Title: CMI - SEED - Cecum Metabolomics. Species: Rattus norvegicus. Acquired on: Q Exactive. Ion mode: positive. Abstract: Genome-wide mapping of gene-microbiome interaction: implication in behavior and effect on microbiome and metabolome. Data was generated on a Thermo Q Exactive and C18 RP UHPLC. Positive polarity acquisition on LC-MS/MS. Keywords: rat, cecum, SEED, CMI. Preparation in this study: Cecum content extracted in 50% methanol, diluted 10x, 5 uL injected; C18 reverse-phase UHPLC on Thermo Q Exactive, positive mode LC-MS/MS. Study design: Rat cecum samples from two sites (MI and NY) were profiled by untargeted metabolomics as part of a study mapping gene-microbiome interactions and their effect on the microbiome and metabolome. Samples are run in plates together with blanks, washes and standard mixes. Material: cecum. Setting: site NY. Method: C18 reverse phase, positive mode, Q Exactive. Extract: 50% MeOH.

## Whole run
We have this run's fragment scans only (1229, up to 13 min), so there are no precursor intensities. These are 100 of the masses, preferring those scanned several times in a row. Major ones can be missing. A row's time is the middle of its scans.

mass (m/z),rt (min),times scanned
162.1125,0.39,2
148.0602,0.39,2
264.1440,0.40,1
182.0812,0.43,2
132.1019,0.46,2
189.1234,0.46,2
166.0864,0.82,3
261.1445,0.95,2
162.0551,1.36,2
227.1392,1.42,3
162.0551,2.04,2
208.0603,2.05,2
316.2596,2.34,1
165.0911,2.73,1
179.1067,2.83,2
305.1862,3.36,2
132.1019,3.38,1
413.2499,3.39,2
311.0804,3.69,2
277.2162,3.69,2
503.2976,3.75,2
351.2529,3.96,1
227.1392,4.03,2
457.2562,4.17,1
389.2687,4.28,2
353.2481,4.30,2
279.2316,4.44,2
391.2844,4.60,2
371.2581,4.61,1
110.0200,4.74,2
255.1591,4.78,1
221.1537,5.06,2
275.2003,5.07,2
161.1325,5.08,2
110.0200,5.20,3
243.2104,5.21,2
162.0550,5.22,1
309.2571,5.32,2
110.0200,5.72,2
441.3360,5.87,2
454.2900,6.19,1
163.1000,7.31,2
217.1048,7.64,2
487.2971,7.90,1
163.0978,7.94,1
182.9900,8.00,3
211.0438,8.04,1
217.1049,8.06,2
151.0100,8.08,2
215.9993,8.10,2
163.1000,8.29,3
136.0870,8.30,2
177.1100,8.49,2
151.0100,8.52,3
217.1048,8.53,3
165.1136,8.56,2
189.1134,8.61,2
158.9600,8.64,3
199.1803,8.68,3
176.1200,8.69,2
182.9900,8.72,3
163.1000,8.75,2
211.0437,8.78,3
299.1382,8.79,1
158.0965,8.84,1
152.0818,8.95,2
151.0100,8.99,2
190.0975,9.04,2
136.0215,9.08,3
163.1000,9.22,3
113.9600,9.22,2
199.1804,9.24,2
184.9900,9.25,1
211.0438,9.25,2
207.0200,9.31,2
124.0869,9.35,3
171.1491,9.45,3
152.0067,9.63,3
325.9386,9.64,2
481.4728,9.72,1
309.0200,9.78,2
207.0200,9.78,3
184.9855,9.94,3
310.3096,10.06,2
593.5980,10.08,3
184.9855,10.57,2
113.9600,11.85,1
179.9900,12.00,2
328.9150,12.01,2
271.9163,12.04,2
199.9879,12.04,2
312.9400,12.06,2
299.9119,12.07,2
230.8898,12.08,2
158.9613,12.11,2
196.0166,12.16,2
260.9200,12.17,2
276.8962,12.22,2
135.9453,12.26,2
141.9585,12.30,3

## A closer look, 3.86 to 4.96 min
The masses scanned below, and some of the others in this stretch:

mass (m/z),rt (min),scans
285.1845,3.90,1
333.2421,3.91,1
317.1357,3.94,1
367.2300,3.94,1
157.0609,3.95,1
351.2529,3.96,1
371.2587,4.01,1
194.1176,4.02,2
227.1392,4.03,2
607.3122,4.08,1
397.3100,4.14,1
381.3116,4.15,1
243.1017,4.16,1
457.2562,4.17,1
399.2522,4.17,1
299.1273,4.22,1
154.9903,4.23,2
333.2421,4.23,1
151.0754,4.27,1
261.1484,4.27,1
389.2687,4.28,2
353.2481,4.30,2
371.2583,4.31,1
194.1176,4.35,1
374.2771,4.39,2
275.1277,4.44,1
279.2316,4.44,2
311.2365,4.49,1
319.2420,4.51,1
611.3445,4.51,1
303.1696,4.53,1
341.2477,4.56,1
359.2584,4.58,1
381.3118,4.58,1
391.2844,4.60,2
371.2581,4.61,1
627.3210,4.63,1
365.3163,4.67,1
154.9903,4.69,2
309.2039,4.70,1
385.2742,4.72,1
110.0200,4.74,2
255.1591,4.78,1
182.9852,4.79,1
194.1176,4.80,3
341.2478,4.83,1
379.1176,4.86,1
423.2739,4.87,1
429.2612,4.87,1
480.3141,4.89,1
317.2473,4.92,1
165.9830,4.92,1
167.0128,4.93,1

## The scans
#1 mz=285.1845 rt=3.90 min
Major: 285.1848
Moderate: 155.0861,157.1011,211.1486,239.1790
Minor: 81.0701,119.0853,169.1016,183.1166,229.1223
The ion is C19H25O2+. Estimated probability 1.00.
Assigned peaks: 81.0701 C6H9+; 119.0853 C9H11+; 155.0861 C12H11+; 157.1011 C12H13+; 169.1016 C13H13+; 183.1166 C14H15+; 211.1486 C16H19+ (C3H6O2 lost); 229.1223 C15H17O2+ (C4H8 lost); 239.1790 C18H23+ (CH2O2 lost); 285.1848 C19H25O2+ (precursor)

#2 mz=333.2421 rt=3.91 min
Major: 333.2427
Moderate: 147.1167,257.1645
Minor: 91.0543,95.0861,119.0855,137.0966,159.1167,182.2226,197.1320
C21H33O3+; most likely C21H32O3 as [M+H]+. No structure assigned. Estimated probability 0.81.
Assigned peaks: 91.0543 C7H7+; 95.0861 C7H11+; 119.0855 C9H11+; 137.0966 C9H13O+; 147.1167 C11H15+; 159.1167 C12H15+; 333.2427 C21H33O3+ (precursor)
Ranked candidates for C21H32O3 [M+H]+: 17alpha-hydroxypregnenolone, CC(=O)C1(O)CCC2C3CC=C4CC(O)CCC4(C)C3CCC21C: 22%; 5beta-dihydrodeoxycorticosterone, CC12CCC(=O)CC1CCC1C2CCC2(C)C(C(=O)CO)CCC12: 19%; CC(=O)OC1CCC2C3CCC4CCCC(=O)C4(C)C3CCC12C: 8%; 21-Hydroxypregnenolone, CC12CCC(O)CC1=CCC1C2CCC2(C)C(C(=O)CO)CCC12: 6%; 16alpha-hydroxypregnenolone, CC(=O)C1C(O)CC2C3CC=C4CC(O)CCC4(C)C3CCC21C: 4%; not listed: 41%

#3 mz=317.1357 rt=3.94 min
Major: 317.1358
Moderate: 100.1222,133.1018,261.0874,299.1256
C16H22NaO5+; most likely C16H22O5 as [M+Na]+. No structure assigned. Estimated probability 0.71.
Assigned peaks: 133.1018 C10H13+; 299.1256 C16H20NaO4+ (H2O lost); 317.1358 C16H22NaO5+ (precursor)

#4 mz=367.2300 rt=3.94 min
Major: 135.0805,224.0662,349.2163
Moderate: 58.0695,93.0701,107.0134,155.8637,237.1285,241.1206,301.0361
Fragments with one fitting formula: 135.0805 C9H11O+, 93.0701 C7H9+.

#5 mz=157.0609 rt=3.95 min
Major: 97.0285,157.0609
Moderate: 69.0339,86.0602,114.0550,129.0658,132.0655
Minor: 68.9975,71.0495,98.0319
The ion is C6H9N2O3+. Estimated probability 1.00. Class: Diazines. May be an in-source fragment.
Assigned peaks: 68.9975 C3HO2+ (C3H8N2O lost); 69.0339 C4H5O+ (C2H4N2O2 lost); 86.0602 C4H8NO+ (C2HNO2 lost); 97.0285 C5H5O2+ (CH4N2O lost); 114.0550 C5H8NO2+ (HNCO lost); 129.0658 C5H9N2O2+ (CO lost); 157.0609 C6H9N2O3+ (precursor)

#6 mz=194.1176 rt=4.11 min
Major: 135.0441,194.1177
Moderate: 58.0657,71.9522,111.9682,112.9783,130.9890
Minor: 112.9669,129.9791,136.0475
C11H16NO2+; most likely C11H16NO2 as [M]+. No structure assigned. Estimated probability 0.81.
Assigned peaks: 58.0657 C3H8N+; 135.0441 C8H7O2+ (C3H9N lost); 194.1177 C11H16NO2+ (precursor)
Ranked candidates for C11H16NO2 [M]+: (4-carboxyphenyl)methyl-trimethylazanium, C[N+](C)(C)Cc1ccc(C(=O)O)cc1: 48%; (3-carboxyphenyl)methyl-trimethylazanium, C[N+](C)(C)Cc1cccc(C(=O)O)c1: 3%; not listed: 49%

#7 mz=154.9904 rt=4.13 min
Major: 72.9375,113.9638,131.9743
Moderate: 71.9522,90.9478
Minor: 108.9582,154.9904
Reads as inorganic or metal-containing ion. Estimated probability 0.80.

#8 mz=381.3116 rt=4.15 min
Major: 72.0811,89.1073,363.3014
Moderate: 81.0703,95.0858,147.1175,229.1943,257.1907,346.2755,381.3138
C22H41N2O3+; most likely C22H40N2O3 as [M+H]+. No structure assigned. Estimated probability 0.81.
Assigned peaks: 72.0811 C4H10N+; 81.0703 C6H9+; 89.1073 C4H13N2+; 95.0858 C7H11+; 147.1175 C11H15+; 363.3014 C22H39N2O2+ (H2O lost); 381.3138 C22H41N2O3+ (precursor)
Ranked candidates for C22H40N2O3 [M+H]+: CCCCCC(O)C=CC1CCC(=O)C1CCCCC(=O)NCCCCN (in silico): 11%; not listed: 89%

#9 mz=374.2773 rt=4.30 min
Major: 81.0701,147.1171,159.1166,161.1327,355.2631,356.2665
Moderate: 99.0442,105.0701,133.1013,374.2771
The ion is C24H37O3+. The selected precursor is its M+1 isotope peak. Estimated probability 0.97.

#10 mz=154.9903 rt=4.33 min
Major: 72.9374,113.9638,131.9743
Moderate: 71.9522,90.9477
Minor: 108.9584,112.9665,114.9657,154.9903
Reads as inorganic or metal-containing ion. Estimated probability 0.80.

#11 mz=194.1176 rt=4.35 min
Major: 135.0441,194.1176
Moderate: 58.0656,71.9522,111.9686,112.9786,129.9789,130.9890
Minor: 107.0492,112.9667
C11H16NO2+; most likely C11H16NO2 as [M]+. No structure assigned. Estimated probability 0.81.
Assigned peaks: 58.0656 C3H8N+; 135.0441 C8H7O2+ (C3H9N lost); 194.1176 C11H16NO2+ (precursor)
Ranked candidates for C11H16NO2 [M]+: (4-carboxyphenyl)methyl-trimethylazanium, C[N+](C)(C)Cc1ccc(C(=O)O)cc1: 48%; (3-carboxyphenyl)methyl-trimethylazanium, C[N+](C)(C)Cc1cccc(C(=O)O)c1: 3%; not listed: 49%

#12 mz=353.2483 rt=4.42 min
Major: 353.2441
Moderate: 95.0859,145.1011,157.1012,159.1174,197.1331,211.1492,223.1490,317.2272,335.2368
Mass differences fit H2O to 335.2368, 2 H2O to 317.2272. Fragments with one fitting formula: 159.1174 C12H15+, 157.1012 C12H13+, 145.1011 C11H13+, 95.0859 C7H11+.

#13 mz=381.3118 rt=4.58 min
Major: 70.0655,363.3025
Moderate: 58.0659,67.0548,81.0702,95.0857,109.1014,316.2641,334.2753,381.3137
C22H41N2O3+; most likely C22H40N2O3 as [M+H]+. No structure assigned. Estimated probability 0.81.
Assigned peaks: 58.0659 C3H8N+; 67.0548 C5H7+; 70.0655 C4H8N+; 81.0702 C6H9+; 95.0857 C7H11+; 109.1014 C8H13+; 316.2641 C21H34NO+; 334.2753 C21H36NO2+ (CH5NO lost); 381.3137 C22H41N2O3+ (precursor)

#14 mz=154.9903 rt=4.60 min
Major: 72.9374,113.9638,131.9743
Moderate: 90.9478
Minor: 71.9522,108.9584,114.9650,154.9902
Reads as inorganic or metal-containing ion. Estimated probability 0.80.

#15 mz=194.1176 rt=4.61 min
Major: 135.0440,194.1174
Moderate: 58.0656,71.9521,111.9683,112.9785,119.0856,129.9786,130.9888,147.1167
C11H16NO2+; most likely C11H16NO2 as [M]+. No structure assigned. Estimated probability 0.79.
Assigned peaks: 58.0656 C3H8N+; 119.0856 C9H11+ (C2H5NO2 lost); 135.0440 C8H7O2+ (C3H9N lost); 194.1174 C11H16NO2+ (precursor)
Ranked candidates for C11H16NO2 [M]+: (4-carboxyphenyl)methyl-trimethylazanium, C[N+](C)(C)Cc1ccc(C(=O)O)cc1: 48%; (3-carboxyphenyl)methyl-trimethylazanium, C[N+](C)(C)Cc1cccc(C(=O)O)c1: 3%; not listed: 49%

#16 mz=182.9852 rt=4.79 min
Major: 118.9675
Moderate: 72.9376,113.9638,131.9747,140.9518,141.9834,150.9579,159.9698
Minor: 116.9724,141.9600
Reads as inorganic or metal-containing ion. Estimated probability 0.80.

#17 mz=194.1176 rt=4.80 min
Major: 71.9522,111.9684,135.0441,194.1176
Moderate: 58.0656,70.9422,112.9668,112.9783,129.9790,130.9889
C11H16NO2+; most likely C11H16NO2 as [M]+. No structure assigned.

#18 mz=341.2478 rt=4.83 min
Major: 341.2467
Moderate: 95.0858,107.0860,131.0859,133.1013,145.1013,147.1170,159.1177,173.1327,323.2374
The ion is C23H33O2+. A better scan would help confirm this. Estimated probability 0.97.
Assigned peaks: 95.0858 C7H11+; 107.0860 C8H11+; 131.0859 C10H11+; 133.1013 C10H13+; 145.1013 C11H13+; 147.1170 C11H15+; 159.1177 C12H15+; 173.1327 C13H17+; 323.2374 C23H31O+ (H2O lost); 341.2467 C23H33O2+ (precursor)
Ranked candidates: Nor-3k, 7a-COOH, CC(CC(=O)O)C1CCC2C3C(O)CC4CC(=O)CCC4(C)C3CCC12C as [M+H-2H2O]+: 11%; C#CC1(O)CC2(C)C(C(C)=O)CCC2C2CCC3CC(O)CCC3(C)C21 as [M+H-H2O]+: 6%; CC(=O)OC1CCC2(C)C(CCC3C4CCC(C(C)=O)C4(C)CC(O)C32)C1 as [M+H-2H2O]+: 4%; CC(CC(=O)O)C1CCC2C3C=CC4CC(O)CCC4(C)C3CC(O)C12C as [M+H-2H2O]+: 3%; C#CC1(O)CCC2(C)C(CCC3C4CCC(C(C)=O)C4(C)C=CC32)C1 as [M+H]+: 3%; not listed: 73%

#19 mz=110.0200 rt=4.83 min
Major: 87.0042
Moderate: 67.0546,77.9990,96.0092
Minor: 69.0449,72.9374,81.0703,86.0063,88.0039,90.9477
Reads as inorganic or metal-containing ion. A better scan would help confirm this. Estimated probability 0.90.

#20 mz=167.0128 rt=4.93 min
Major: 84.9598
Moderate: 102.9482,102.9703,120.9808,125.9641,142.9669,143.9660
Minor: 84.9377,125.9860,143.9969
Reads as inorganic or metal-containing ion. Estimated probability 0.80.

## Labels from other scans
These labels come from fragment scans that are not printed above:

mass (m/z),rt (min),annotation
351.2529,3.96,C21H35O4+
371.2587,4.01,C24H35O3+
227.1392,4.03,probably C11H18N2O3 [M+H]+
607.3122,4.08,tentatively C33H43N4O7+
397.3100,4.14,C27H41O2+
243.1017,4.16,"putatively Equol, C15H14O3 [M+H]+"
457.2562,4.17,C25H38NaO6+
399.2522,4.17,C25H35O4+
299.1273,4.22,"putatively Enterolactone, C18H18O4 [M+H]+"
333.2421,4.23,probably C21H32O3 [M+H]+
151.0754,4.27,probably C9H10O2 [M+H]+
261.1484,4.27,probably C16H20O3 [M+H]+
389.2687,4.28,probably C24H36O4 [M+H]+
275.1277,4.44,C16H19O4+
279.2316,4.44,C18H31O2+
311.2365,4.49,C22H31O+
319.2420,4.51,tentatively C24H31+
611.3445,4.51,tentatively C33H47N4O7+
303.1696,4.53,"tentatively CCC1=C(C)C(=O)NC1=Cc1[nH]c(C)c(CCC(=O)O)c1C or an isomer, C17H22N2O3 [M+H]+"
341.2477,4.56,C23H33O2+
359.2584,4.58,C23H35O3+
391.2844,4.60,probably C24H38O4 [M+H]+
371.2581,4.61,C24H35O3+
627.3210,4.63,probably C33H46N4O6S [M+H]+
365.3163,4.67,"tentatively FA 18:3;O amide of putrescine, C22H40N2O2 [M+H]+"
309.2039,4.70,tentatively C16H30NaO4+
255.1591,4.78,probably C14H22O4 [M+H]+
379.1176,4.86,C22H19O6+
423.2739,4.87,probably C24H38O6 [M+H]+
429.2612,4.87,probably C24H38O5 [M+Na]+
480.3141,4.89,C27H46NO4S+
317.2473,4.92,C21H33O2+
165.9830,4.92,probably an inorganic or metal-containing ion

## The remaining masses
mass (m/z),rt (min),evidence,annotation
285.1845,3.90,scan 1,C19H25O2+
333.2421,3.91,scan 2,probably C21H32O3 [M+H]+
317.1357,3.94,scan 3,probably C16H22O5 [M+Na]+
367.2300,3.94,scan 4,not assigned
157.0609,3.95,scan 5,C6H9N2O3+
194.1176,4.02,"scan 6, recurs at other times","probably C11H16NO2 [M]+ (perhaps background, or a peak's tail)"
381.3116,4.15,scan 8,probably C22H40N2O3 [M+H]+
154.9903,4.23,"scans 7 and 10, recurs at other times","probably an inorganic or metal-containing ion (perhaps background, or a peak's tail)"
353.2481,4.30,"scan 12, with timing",probably [M+H-2H2O]+ of the molecule that gives 389.2687 (C24H36O4)
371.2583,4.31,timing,probably [M+H-H2O]+ of the molecule that gives 389.2687 (C24H36O4)
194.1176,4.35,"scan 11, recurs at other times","probably C11H16NO2 [M]+ (perhaps background, or a peak's tail)"
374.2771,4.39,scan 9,perhaps an isotope peak of C24H37O3+
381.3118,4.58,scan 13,probably C22H40N2O3 [M+H]+
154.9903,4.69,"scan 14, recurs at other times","probably an inorganic or metal-containing ion (perhaps background, or a peak's tail)"
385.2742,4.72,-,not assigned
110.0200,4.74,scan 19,probably an inorganic or metal-containing ion
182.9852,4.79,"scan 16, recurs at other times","probably an inorganic or metal-containing ion (perhaps background, or a peak's tail)"
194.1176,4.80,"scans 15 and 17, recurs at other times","probably C11H16NO2 [M]+ (perhaps background, or a peak's tail)"
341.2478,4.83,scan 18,probably C23H33O2+
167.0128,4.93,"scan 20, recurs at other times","probably an inorganic or metal-containing ion (perhaps background, or a peak's tail)"

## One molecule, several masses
- At 4.28 min, 3 masses probably come from one molecule, C24H36O4: 389.2687 [M+H]+, 371.2583 [M+H-H2O]+ and 353.2481 [M+H-2H2O]+.